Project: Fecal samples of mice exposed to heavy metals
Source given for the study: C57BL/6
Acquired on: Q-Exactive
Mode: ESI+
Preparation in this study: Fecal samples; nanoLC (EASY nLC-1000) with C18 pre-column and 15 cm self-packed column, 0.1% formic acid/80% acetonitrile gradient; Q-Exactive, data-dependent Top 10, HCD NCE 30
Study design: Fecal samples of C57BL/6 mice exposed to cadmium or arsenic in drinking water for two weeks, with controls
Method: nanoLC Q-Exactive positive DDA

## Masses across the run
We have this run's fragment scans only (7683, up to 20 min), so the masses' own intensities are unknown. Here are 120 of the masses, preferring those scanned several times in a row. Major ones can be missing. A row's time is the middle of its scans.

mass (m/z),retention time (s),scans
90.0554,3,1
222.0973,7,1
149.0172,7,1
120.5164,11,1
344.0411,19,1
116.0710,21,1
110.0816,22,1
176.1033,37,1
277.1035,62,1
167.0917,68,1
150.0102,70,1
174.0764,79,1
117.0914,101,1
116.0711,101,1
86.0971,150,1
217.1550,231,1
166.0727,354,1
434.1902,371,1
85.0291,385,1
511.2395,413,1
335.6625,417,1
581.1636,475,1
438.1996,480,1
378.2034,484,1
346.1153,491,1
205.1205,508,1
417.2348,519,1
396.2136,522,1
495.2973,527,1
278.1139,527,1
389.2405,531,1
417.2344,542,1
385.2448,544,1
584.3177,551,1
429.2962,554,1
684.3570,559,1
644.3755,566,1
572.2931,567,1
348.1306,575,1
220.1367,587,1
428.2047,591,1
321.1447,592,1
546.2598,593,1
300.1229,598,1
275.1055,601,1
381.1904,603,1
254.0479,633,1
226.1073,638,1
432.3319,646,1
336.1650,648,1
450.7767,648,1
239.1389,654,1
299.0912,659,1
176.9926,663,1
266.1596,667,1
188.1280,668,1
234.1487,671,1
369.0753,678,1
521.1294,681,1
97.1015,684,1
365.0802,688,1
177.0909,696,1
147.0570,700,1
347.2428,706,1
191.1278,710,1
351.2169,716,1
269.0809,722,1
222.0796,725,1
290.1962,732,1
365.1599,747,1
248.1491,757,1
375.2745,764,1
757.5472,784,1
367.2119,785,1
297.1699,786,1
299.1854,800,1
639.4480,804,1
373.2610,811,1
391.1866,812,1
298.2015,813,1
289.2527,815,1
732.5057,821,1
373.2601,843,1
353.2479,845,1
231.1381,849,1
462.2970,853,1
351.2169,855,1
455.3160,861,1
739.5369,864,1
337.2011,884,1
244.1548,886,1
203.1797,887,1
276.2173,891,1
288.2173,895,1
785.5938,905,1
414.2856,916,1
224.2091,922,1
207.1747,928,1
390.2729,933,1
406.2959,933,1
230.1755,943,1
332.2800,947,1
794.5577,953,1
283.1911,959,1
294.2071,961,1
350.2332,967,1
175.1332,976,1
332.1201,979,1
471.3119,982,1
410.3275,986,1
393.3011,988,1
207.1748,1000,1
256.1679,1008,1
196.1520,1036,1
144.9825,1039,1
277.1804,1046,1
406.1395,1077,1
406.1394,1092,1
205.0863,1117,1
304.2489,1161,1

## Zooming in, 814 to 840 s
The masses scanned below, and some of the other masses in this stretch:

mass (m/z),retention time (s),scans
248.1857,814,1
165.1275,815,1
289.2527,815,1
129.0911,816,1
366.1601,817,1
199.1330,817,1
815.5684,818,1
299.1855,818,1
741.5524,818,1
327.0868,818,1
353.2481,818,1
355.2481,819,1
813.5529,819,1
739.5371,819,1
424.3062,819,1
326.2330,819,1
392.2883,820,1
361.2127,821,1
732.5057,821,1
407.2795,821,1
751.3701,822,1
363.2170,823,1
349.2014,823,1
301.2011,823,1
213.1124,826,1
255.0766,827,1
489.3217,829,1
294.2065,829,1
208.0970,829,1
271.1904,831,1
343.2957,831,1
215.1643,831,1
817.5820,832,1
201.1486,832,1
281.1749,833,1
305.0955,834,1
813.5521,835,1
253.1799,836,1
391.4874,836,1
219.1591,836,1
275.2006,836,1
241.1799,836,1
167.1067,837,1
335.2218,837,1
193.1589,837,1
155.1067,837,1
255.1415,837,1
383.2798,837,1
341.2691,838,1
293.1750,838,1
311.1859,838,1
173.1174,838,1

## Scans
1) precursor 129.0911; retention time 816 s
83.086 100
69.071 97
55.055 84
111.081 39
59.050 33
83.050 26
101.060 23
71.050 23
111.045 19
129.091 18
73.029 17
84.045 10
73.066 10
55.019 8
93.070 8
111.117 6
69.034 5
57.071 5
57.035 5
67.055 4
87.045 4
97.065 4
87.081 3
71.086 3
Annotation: Likely formula C7H12O2 ([M+H]+, ion C7H13O2+). Estimated probability 0.90.
Fragment ions:
- 55.019 C3H3O+ loss of C4H10O
- 55.055 C4H7+ loss of C3H6O2
- 57.035 C3H5O+ loss of C4H8O
- 57.071 C4H9+ loss of C3H4O2
- 59.050 C3H7O+ loss of C4H6O
- 67.055 C5H7+ loss of C2H6O2
- 69.034 C4H5O+ loss of C3H8O
- 69.071 C5H9+ loss of C2H4O2
- 71.050 C4H7O+ loss of C3H6O
- 73.029 C3H5O2+ loss of C4H8
- 73.066 C4H9O+ loss of C3H4O
- 83.050 C5H7O+ loss of C2H6O
- 83.086 C6H11+ loss of CH2O2
- 87.045 C4H7O2+ loss of C3H6
- 93.070 C7H9+ loss of 2 H2O
- 101.060 C5H9O2+ loss of C2H4
- 111.081 C7H11O+ loss of H2O
- 129.091 C7H13O2+ (precursor)

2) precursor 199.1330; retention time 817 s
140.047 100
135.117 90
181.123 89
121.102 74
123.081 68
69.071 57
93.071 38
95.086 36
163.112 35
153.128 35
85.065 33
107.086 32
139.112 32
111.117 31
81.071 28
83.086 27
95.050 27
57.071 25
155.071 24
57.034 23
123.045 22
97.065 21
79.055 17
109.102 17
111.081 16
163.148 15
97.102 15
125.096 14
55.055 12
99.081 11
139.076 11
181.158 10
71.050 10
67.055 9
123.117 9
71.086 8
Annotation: Likely formula C11H18O3 ([M+H]+, ion C11H19O3+). Estimated probability 0.88.
Fragment ions:
- 55.055 C4H7+
- 57.034 C3H5O+
- 57.071 C4H9+
- 67.055 C5H7+
- 69.071 C5H9+
- 71.050 C4H7O+
- 71.086 C5H11+
- 79.055 C6H7+
- 81.071 C6H9+
- 83.086 C6H11+
- 85.065 C5H9O+
- 93.071 C7H9+
- 95.050 C6H7O+
- 95.086 C7H11+
- 97.065 C6H9O+
- 97.102 C7H13+
- 99.081 C6H11O+
- 107.086 C8H11+ loss of C3H8O3
- 109.102 C8H13+ loss of C3H6O3
- 111.081 C7H11O+ loss of C4H8O2
- 111.117 C8H15+ loss of C3H4O3
- 121.102 C9H13+ loss of C2H6O3
- 123.081 C8H11O+ loss of C3H8O2
- 123.117 C9H15+ loss of C2H4O3
- 125.096 C8H13O+ loss of C3H6O2
- 135.117 C10H15+ loss of CH2O2 + H2O
- 139.076 C8H11O2+ loss of C3H8O
- 139.112 C9H15O+ loss of C2H4O2
- 153.128 C10H17O+ loss of CH2O2
- 155.071 C8H11O3+ loss of C3H8
- 163.112 C11H15O+ loss of 2 H2O
- 181.123 C11H17O2+ loss of H2O

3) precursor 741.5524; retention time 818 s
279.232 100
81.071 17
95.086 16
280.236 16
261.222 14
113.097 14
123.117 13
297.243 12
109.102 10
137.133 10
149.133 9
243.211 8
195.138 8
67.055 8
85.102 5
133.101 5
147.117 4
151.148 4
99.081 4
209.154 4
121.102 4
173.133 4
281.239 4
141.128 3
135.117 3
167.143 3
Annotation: Best ion formula, uncertain: C42H77O10+. Estimated probability 0.56.
Fragment ions:
- 67.055 C5H7+
- 81.071 C6H9+
- 85.102 C6H13+
- 95.086 C7H11+
- 109.102 C8H13+
- 113.097 C7H13O+
- 123.117 C9H15+
- 133.101 C10H13+
- 137.133 C10H17+
- 147.117 C11H15+
- 149.133 C11H17+
- 151.148 C11H19+
- 195.138 C12H19O2+
- 243.211 C18H27+
- 261.222 C18H29O+
- 279.232 C18H31O2+
- 297.243 C18H33O3+

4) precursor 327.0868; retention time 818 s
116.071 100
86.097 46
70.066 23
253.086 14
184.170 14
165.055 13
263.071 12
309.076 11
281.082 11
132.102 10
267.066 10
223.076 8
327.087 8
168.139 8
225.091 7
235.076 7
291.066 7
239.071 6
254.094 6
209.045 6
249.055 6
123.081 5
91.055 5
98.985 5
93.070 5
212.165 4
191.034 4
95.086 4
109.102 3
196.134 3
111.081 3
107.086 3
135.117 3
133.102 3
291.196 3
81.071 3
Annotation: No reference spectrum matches. Formula candidates: C10H19N2O8S+ 0.48. Mass differences fit H2O to 309.076, CH2O2 to 281.082, CH2O2 + H2O to 263.071, C2H2O3 to 253.086. By mass alone: 116.071 C5H10NO2+, 86.097 C5H12N+, 70.066 C4H8N+. Possible markers: 86.097 (leucine or isoleucine immonium), 70.066 (proline immonium).

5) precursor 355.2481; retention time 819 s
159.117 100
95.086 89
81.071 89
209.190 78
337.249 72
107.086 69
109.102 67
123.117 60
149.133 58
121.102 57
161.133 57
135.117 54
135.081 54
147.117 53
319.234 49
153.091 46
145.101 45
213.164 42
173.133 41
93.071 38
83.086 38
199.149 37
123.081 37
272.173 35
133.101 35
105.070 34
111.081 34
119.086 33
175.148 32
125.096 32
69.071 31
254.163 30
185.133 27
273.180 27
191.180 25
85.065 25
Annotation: Best ion formula, uncertain: C20H35O5+. Estimated probability 0.80.
Fragment ions:
- 69.071 C5H9+
- 81.071 C6H9+
- 83.086 C6H11+
- 85.065 C5H9O+
- 93.071 C7H9+
- 95.086 C7H11+
- 105.070 C8H9+
- 107.086 C8H11+
- 109.102 C8H13+
- 111.081 C7H11O+
- 119.086 C9H11+
- 121.102 C9H13+
- 123.081 C8H11O+
- 123.117 C9H15+
- 125.096 C8H13O+
- 133.101 C10H13+
- 135.081 C9H11O+
- 135.117 C10H15+
- 145.101 C11H13+
- 147.117 C11H15+
- 149.133 C11H17+
- 153.091 C9H13O2+
- 159.117 C12H15+
- 161.133 C12H17+
- 173.133 C13H17+
- 175.148 C13H19+
- 185.133 C14H17+
- 191.180 C14H23+
- 209.190 C14H25O+

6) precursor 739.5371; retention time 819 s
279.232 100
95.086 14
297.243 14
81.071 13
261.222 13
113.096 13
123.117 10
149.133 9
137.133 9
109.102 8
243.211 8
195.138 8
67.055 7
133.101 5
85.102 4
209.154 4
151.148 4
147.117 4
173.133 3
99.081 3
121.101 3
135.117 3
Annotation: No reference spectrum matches. Formula candidates: C42H75O10+ 0.62; C41H76N2O7P+ 0.10. The first would be C42H74O10 as [M+H]+. Assuming C42H75O10+: assigned product ions: 297.243 C18H33O3+, 279.232 C18H31O2+, 261.222 C18H29O+, 243.211 C18H27+, 195.138 C12H19O2+, 149.133 C11H17+, 137.133 C10H17+, 133.101 C10H13+, 123.117 C9H15+, 113.096 C7H13O+, 109.102 C8H13+, 95.086 C7H11+, 85.102 C6H13+, 81.071 C6H9+, 67.055 C5H7+.

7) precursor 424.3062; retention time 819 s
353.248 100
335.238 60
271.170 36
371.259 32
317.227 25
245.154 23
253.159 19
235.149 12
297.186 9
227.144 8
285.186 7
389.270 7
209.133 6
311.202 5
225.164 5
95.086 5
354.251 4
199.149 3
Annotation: [M+NH4]+ of C24H38O5; best candidate, uncertain: 7-Ketodeoxycholic acid, CC(CCC(=O)O)C1CCC2C3C(=O)CC4CC(O)CCC4(C)C3CC(O)C12C. Estimated probability 0.67. Class: Steroids and steroid derivatives.
Fragment ions:
- 95.086 C7H11+
- 209.133 C16H17+
- 225.164 C17H21+
- 227.144 C16H19O+
- 311.202 C21H27O2+
- 335.238 C24H31O+
- 353.248 C24H33O2+
- 371.259 C24H35O3+ loss of 2 H2O + NH3
- 389.270 C24H37O4+ loss of H2O + NH3
Ranked candidates for C24H38O5 [M+NH4]+:
- 7-Ketodeoxycholic acid, CC(CCC(=O)O)C1CCC2C3C(=O)CC4CC(O)CCC4(C)C3CC(O)C12C, p=67%
- something else, p=33%

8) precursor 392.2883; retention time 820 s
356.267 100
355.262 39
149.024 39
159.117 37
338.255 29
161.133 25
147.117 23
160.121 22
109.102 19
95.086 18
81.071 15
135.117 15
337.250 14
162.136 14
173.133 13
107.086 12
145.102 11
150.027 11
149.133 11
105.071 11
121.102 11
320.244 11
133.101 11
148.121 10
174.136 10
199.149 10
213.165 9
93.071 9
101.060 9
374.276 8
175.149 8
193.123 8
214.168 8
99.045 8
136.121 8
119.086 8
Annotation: Likely formula C24H38O4 ([M+H]+, ion C24H39O4+). The selected precursor is its M+1 isotope peak. Estimated probability 0.76.

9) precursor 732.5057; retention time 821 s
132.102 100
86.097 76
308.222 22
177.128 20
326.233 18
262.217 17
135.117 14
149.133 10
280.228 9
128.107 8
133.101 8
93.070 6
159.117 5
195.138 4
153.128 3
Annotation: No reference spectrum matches. Formula candidates: C42H70NO9+ 0.71. The first would be C42H69NO9 as [M+H]+. Assuming C42H70NO9+: fragments: 326.233 C18H32NO4+, 308.222 C18H30NO3+, 280.228 C17H30NO2+, 262.217 C17H28NO+, 195.138 C12H19O2+, 177.128 C12H17O+, 159.117 C12H15+, 149.133 C11H17+, 135.117 C10H15+, 133.101 C10H13+, 132.102 C6H14NO2+, 128.107 C7H14NO+, 93.070 C7H9+, 86.097 C5H12N+.

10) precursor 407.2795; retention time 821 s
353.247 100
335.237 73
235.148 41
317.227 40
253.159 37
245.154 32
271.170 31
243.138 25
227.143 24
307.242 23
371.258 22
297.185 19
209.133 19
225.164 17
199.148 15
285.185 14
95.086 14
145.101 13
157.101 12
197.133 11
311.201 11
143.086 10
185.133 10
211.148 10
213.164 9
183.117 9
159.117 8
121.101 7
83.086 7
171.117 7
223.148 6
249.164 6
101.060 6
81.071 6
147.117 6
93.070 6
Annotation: Likely 7-Ketodeoxycholic acid, CC(CCC(=O)O)C1CCC2C3C(=O)CC4CC(O)CCC4(C)C3CC(O)C12C or a close isomer (C24H38O5, [M+H]+). Estimated probability 0.82. Class: Steroids and steroid derivatives.
Fragment ions:
- 81.071 C6H9+
- 83.086 C6H11+
- 93.070 C7H9+
- 95.086 C7H11+
- 101.060 C5H9O2+
- 121.101 C9H13+
- 143.086 C11H11+
- 145.101 C11H13+
- 147.117 C11H15+
- 157.101 C12H13+
- 159.117 C12H15+
- 171.117 C13H15+
- 183.117 C14H15+
- 185.133 C14H17+
- 197.133 C15H17+
- 199.148 C15H19+
- 209.133 C16H17+
- 211.148 C16H19+
- 213.164 C16H21+
- 223.148 C17H19+
- 245.154 C16H21O2+
- 307.242 C23H31+
- 311.201 C21H27O2+
- 317.227 C24H29+
- 335.237 C24H31O+
- 353.247 C24H33O2+ loss of 3 H2O
- 371.258 C24H35O3+ loss of 2 H2O
Ranked candidates for C24H38O5 [M+H]+:
- 7-Ketodeoxycholic acid, CC(CCC(=O)O)C1CCC2C3C(=O)CC4CC(O)CCC4(C)C3CC(O)C12C, p=34%
- CC(CCC(=O)O)C1CC(=O)C2C3CCC4CC(O)CCC4(C)C3CC(O)C12C, p=9%
- CC(CCC(=O)O)C1CCC2C3C(=O)CC4CC(O)CCC4(C)C3C(O)CC12C, p=4%
- something else, p=53%

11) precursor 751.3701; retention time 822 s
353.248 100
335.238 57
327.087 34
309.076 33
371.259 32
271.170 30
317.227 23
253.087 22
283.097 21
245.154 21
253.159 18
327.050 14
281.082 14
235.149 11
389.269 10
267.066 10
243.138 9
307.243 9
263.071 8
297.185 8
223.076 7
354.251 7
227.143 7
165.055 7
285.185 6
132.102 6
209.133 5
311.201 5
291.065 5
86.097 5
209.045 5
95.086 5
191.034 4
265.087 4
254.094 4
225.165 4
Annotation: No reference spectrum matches. Formula candidates: C42H55O12+ 0.62. The first would be C42H54O12 as [M+H]+. Assuming C42H55O12+: peaks explained: 389.269 C24H37O4+, 371.259 C24H35O3+, 353.248 C24H33O2+, 335.238 C24H31O+, 327.087 C18H15O6+, 327.050 C17H11O7+, 317.227 C24H29+, 311.201 C21H27O2+, 309.076 C18H13O5+, 307.243 C23H31+, 297.185 C20H25O2+, 291.065 C18H11O4+, 285.185 C19H25O2+, 283.097 C17H15O4+, 281.082 C17H13O4+, 271.170 C18H23O2+, 267.066 C16H11O4+, 265.087 C17H13O3+, 263.071 C17H11O3+, 253.159 C18H21O+, 253.087 C16H13O3+, 245.154 C16H21O2+, 243.138 C16H19O2+, 235.149 C18H19+, 227.143 C16H19O+, 225.165 C17H21+, 223.076 C15H11O2+, 209.133 C16H17+, 209.045 C10H9O5+, 191.034 C10H7O4+, 165.055 C9H9O3+, 95.086 C7H11+.

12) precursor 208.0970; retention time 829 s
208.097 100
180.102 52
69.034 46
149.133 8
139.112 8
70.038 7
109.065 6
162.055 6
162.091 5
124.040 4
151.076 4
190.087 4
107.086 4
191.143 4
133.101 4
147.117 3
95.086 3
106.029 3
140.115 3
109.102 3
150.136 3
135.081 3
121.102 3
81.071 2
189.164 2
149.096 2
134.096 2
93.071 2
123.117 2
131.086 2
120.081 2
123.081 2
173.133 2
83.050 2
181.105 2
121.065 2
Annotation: Likely formula C11H13NO3 ([M+H]+, ion C11H14NO3+). Estimated probability 0.80.
Fragment ions:
- 69.034 C4H5O+
- 81.071 C6H9+
- 93.071 C7H9+
- 95.086 C7H11+
- 106.029 C6H4NO+
- 107.086 C8H11+
- 109.065 C7H9O+ loss of C4H5NO2
- 109.102 C8H13+ loss of C3HNO3
- 121.102 C9H13+ loss of C2HNO3
- 124.040 C6H6NO2+ loss of C5H8O
- 133.101 C10H13+ loss of CHNO3
- 134.096 C9H12N+ loss of C2H2O3
- 135.081 C9H11O+ loss of C2H3NO2
- 149.096 C10H13O+ loss of CHNO2
- 151.076 C9H11O2+ loss of C2H3NO
- 162.055 C9H8NO2+ loss of C2H6O
- 180.102 C10H14NO2+ loss of CO
- 190.087 C11H12NO2+ loss of H2O
- 208.097 C11H14NO3+ (precursor)

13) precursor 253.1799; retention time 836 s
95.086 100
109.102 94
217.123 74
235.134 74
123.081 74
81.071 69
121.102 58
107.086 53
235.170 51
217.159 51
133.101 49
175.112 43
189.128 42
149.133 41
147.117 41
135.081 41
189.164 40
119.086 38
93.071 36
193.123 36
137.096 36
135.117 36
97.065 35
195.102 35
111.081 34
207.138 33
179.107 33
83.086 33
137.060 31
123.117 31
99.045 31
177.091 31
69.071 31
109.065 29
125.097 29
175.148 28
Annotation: Likely formula C15H24O3 ([M+H]+, ion C15H25O3+). Estimated probability 0.91.
Fragment ions:
- 69.071 C5H9+
- 81.071 C6H9+
- 83.086 C6H11+
- 93.071 C7H9+
- 95.086 C7H11+
- 97.065 C6H9O+
- 99.045 C5H7O2+
- 107.086 C8H11+
- 109.065 C7H9O+
- 109.102 C8H13+
- 111.081 C7H11O+
- 119.086 C9H11+
- 121.102 C9H13+
- 123.081 C8H11O+
- 123.117 C9H15+
- 125.097 C8H13O+
- 133.101 C10H13+
- 135.081 C9H11O+
- 135.117 C10H15+
- 137.060 C8H9O2+
- 137.096 C9H13O+
- 147.117 C11H15+
- 149.133 C11H17+
- 175.112 C12H15O+
- 175.148 C13H19+ loss of C2H6O3
- 179.107 C11H15O2+ loss of C4H10O
- 189.128 C13H17O+
- 189.164 C14H21+ loss of CH2O2 + H2O
- 193.123 C12H17O2+ loss of C3H8O
- 195.102 C11H15O3+ loss of C4H10
- 207.138 C13H19O2+ loss of C2H6O
- 217.159 C15H21O+ loss of 2 H2O
- 235.170 C15H23O2+ loss of H2O

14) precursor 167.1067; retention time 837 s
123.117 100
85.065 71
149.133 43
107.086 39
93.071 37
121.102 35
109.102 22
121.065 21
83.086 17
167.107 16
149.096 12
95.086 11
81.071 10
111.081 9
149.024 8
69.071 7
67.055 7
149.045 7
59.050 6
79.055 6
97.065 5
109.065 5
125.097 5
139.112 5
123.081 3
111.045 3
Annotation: The ion is C10H15O2+. Estimated probability 1.00.
Fragment ions:
- 59.050 C3H7O+
- 67.055 C5H7+
- 69.071 C5H9+ loss of C5H6O2
- 79.055 C6H7+ loss of C4H8O2
- 81.071 C6H9+ loss of C4H6O2
- 83.086 C6H11+ loss of C4H4O2
- 85.065 C5H9O+ loss of C5H6O
- 93.071 C7H9+ loss of C3H6O2
- 95.086 C7H11+ loss of C3H4O2
- 97.065 C6H9O+ loss of C4H6O
- 107.086 C8H11+ loss of C2H4O2
- 109.065 C7H9O+ loss of C3H6O
- 109.102 C8H13+ loss of C2H2O2
- 111.081 C7H11O+ loss of C3H4O
- 121.065 C8H9O+ loss of C2H6O
- 121.102 C9H13+ loss of CH2O2
- 123.117 C9H15+ loss of CO2
- 125.097 C8H13O+ loss of C2H2O
- 139.112 C9H15O+ loss of CO
- 149.096 C10H13O+ loss of H2O
- 167.107 C10H15O2+ (precursor)

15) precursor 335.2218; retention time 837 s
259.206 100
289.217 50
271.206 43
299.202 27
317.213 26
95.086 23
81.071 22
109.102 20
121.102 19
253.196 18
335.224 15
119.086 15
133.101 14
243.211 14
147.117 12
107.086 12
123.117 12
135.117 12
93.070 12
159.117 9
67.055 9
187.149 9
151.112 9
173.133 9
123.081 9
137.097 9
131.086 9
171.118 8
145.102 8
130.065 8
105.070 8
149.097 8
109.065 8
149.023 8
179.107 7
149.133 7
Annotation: The ion is C20H31O4+. Estimated probability 1.00.
Fragment ions:
- 67.055 C5H7+
- 81.071 C6H9+
- 93.070 C7H9+
- 95.086 C7H11+
- 105.070 C8H9+
- 107.086 C8H11+
- 109.065 C7H9O+
- 109.102 C8H13+
- 119.086 C9H11+
- 121.102 C9H13+
- 123.081 C8H11O+
- 123.117 C9H15+
- 131.086 C10H11+
- 133.101 C10H13+
- 135.117 C10H15+
- 137.097 C9H13O+
- 145.102 C11H13+
- 147.117 C11H15+
- 149.023 C8H5O3+
- 149.097 C10H13O+
- 149.133 C11H17+
- 151.112 C10H15O+
- 159.117 C12H15+
- 171.118 C13H15+
- 173.133 C13H17+
- 179.107 C11H15O2+
- 187.149 C14H19+
- 243.211 C18H27+ loss of C2H4O4
- 253.196 C19H25+
- 259.206 C18H27O+ loss of C2H4O3
- 271.206 C19H27O+ loss of CH2O2 + H2O
- 289.217 C19H29O2+ loss of CH2O2
- 299.202 C20H27O2+ loss of 2 H2O
- 317.213 C20H29O3+ loss of H2O
- 335.224 C20H31O4+ (precursor)

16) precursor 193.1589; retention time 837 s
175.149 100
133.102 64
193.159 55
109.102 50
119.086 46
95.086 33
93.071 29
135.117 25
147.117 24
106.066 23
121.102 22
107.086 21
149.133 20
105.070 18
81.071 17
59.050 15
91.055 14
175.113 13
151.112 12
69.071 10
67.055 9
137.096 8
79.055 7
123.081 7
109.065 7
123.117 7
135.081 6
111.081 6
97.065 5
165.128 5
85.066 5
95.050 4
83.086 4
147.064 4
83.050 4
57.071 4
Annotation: The ion is C13H21O+. Estimated probability 1.00.
Fragment ions:
- 59.050 C3H7O+
- 67.055 C5H7+
- 69.071 C5H9+
- 79.055 C6H7+
- 81.071 C6H9+
- 83.086 C6H11+
- 85.066 C5H9O+
- 91.055 C7H7+
- 93.071 C7H9+
- 95.050 C6H7O+ loss of C7H14
- 95.086 C7H11+ loss of C6H10O
- 97.065 C6H9O+ loss of C7H12
- 105.070 C8H9+ loss of C5H12O
- 107.086 C8H11+ loss of C5H10O
- 109.065 C7H9O+ loss of C6H12
- 109.102 C8H13+ loss of C5H8O
- 111.081 C7H11O+ loss of C6H10
- 119.086 C9H11+ loss of C4H10O
- 121.102 C9H13+ loss of C4H8O
- 123.081 C8H11O+ loss of C5H10
- 123.117 C9H15+ loss of C4H6O
- 133.102 C10H13+ loss of C3H8O
- 135.081 C9H11O+ loss of C4H10
- 135.117 C10H15+ loss of C3H6O
- 137.096 C9H13O+ loss of C4H8
- 147.117 C11H15+ loss of C2H6O
- 149.133 C11H17+ loss of C2H4O
- 151.112 C10H15O+ loss of C3H6
- 165.128 C11H17O+ loss of C2H4
- 175.149 C13H19+ loss of H2O
- 193.159 C13H21O+ (precursor)

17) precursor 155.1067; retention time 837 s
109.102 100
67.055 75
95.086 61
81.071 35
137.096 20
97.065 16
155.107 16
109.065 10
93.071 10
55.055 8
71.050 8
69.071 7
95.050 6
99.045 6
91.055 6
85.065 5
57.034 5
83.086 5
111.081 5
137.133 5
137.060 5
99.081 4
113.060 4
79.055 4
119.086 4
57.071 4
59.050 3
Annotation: Likely formula C9H14O2 ([M+H]+, ion C9H15O2+). Estimated probability 0.82.
Fragment ions:
- 55.055 C4H7+
- 57.034 C3H5O+ loss of C6H10O
- 67.055 C5H7+ loss of C4H8O2
- 69.071 C5H9+ loss of C4H6O2
- 71.050 C4H7O+ loss of C5H8O
- 79.055 C6H7+ loss of C3H8O2
- 81.071 C6H9+ loss of C3H6O2
- 83.086 C6H11+ loss of C3H4O2
- 85.065 C5H9O+ loss of C4H6O
- 91.055 C7H7+
- 93.071 C7H9+ loss of C2H6O2
- 95.050 C6H7O+ loss of C3H8O
- 95.086 C7H11+ loss of C2H4O2
- 97.065 C6H9O+ loss of C3H6O
- 99.045 C5H7O2+ loss of C4H8
- 99.081 C6H11O+ loss of C3H4O
- 109.065 C7H9O+ loss of C2H6O
- 109.102 C8H13+ loss of CH2O2
- 111.081 C7H11O+ loss of C2H4O
- 113.060 C6H9O2+ loss of C3H6
- 119.086 C9H11+ loss of 2 H2O
- 137.096 C9H13O+ loss of H2O
- 155.107 C9H15O2+ (precursor)
Ranked candidates for C9H14O2 [M+H]+:
- 5-pent-1-enyloxolan-2-one, CCCC=CC1CCC(=O)O1, p=21%
- something else, p=79%

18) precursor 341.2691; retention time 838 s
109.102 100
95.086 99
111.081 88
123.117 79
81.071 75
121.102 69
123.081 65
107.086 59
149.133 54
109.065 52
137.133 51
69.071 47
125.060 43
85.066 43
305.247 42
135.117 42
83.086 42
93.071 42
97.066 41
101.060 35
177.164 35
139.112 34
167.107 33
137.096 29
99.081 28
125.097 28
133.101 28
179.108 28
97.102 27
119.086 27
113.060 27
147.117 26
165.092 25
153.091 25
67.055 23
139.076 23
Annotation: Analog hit: FA 18:1;O2 | [M+H-H2O]+ | delta +44.0262 | +C2H4O. (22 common, 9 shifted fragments) Ion formula C20H37O4+. The link is tentative.
Fragment ions:
- 67.055 C5H7+
- 69.071 C5H9+
- 81.071 C6H9+
- 83.086 C6H11+
- 85.066 C5H9O+
- 93.071 C7H9+
- 95.086 C7H11+
- 97.066 C6H9O+
- 97.102 C7H13+
- 99.081 C6H11O+
- 101.060 C5H9O2+
- 107.086 C8H11+
- 109.102 C8H13+
- 111.081 C7H11O+
- 113.060 C6H9O2+
- 119.086 C9H11+
- 121.102 C9H13+
- 123.081 C8H11O+
- 123.117 C9H15+
- 125.097 C8H13O+
- 133.101 C10H13+
- 135.117 C10H15+
- 137.096 C9H13O+
- 137.133 C10H17+
- 139.112 C9H15O+
- 147.117 C11H15+
- 149.133 C11H17+
- 179.108 C11H15O2+

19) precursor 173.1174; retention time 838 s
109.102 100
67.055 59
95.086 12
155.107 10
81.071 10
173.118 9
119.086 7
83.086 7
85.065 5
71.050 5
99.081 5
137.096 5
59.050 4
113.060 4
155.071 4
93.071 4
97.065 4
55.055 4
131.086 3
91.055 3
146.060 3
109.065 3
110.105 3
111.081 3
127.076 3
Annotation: Level 3: related to FA 9:2, with +H2O (+18.0106 Da). 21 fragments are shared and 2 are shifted. Ion formula C9H17O3+. Most simply water added: a hydrated form, or a less dehydrated ion of the same compound, position undetermined. The scaffold is a hypothesis.
Fragment ions:
- 55.055 C4H7+
- 59.050 C3H7O+
- 67.055 C5H7+
- 71.050 C4H7O+
- 81.071 C6H9+ loss of C3H8O3
- 83.086 C6H11+ loss of C3H6O3
- 85.065 C5H9O+ loss of C4H8O2
- 91.055 C7H7+
- 93.071 C7H9+
- 95.086 C7H11+ loss of C2H6O3
- 97.065 C6H9O+ loss of C3H8O2
- 99.081 C6H11O+ loss of C3H6O2
- 109.065 C7H9O+
- 109.102 C8H13+ loss of CH2O2 + H2O
- 111.081 C7H11O+ loss of C2H6O2
- 113.060 C6H9O2+ loss of C3H8O
- 119.086 C9H11+ loss of 3 H2O
- 127.076 C7H11O2+ loss of C2H6O
- 137.096 C9H13O+ loss of 2 H2O
- 155.107 C9H15O2+ loss of H2O
- 173.118 C9H17O3+ (precursor)

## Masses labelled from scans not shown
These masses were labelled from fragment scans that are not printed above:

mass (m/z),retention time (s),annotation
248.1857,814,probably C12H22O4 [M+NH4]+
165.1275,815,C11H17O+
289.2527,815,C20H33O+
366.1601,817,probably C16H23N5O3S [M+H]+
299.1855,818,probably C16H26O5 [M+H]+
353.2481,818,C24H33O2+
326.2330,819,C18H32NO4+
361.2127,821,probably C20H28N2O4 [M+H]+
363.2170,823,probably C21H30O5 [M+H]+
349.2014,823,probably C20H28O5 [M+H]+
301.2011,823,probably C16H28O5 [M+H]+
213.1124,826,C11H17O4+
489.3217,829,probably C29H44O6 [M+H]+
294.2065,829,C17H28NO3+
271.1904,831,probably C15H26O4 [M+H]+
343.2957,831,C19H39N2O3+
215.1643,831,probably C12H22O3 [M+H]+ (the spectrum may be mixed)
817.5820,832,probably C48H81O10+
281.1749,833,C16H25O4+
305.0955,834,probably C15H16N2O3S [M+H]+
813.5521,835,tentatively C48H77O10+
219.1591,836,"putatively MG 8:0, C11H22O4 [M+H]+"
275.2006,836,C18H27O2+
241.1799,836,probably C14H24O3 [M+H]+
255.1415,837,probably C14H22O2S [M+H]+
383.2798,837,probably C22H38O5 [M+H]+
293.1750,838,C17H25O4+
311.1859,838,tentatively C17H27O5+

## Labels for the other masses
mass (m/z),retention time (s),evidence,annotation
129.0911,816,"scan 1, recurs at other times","probably C7H12O2 [M+H]+ (perhaps background, or a peak's tail)"
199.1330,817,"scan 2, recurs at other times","probably C11H18O3 [M+H]+ (perhaps background, or a peak's tail)"
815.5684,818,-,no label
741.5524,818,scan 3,tentatively C42H77O10+
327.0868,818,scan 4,no label
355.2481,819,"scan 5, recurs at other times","tentatively C20H35O5+ (perhaps background, or a peak's tail)"
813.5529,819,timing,probably [2M+H]+ of the molecule that gives 424.3062 (tentatively 7-Ketodeoxycholic acid)
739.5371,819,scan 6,no label
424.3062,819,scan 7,"tentatively 7-Ketodeoxycholic acid, C24H38O5 [M+NH4]+"
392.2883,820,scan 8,perhaps an isotope peak of C24H39O4+
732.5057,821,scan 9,no label
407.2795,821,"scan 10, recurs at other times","likely 7-Ketodeoxycholic acid or an isomer, C24H38O5 [M+H]+ (perhaps background, or a peak's tail)"
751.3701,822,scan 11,no label
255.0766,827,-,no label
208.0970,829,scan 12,probably C11H13NO3 [M+H]+
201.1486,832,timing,probably [M+H-H2O]+ of the molecule that gives 219.1591 (putatively MG 8:0)
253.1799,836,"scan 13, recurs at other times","probably C15H24O3 [M+H]+ (perhaps background, or a peak's tail)"
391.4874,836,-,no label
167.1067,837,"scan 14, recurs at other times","C10H15O2+ (perhaps background, or a peak's tail)"
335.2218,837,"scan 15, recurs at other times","C20H31O4+ (perhaps background, or a peak's tail)"
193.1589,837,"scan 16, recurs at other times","C13H21O+ (perhaps background, or a peak's tail)"
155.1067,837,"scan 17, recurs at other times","probably C9H14O2 [M+H]+ (perhaps background, or a peak's tail)"
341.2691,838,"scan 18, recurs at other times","C20H37O4+ (perhaps background, or a peak's tail)"
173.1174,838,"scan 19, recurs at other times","C9H17O3+ (perhaps background, or a peak's tail)"

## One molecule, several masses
- At 819 s, 2 masses probably come from one molecule, tentatively 7-Ketodeoxycholic acid (C24H38O5): 424.3062 [M+NH4]+ and 813.5529 [2M+H]+.
- At 836 s, 2 masses probably come from one molecule, putatively MG 8:0 (C11H22O4): 219.1591 [M+H]+ and 201.1486 [M+H-H2O]+.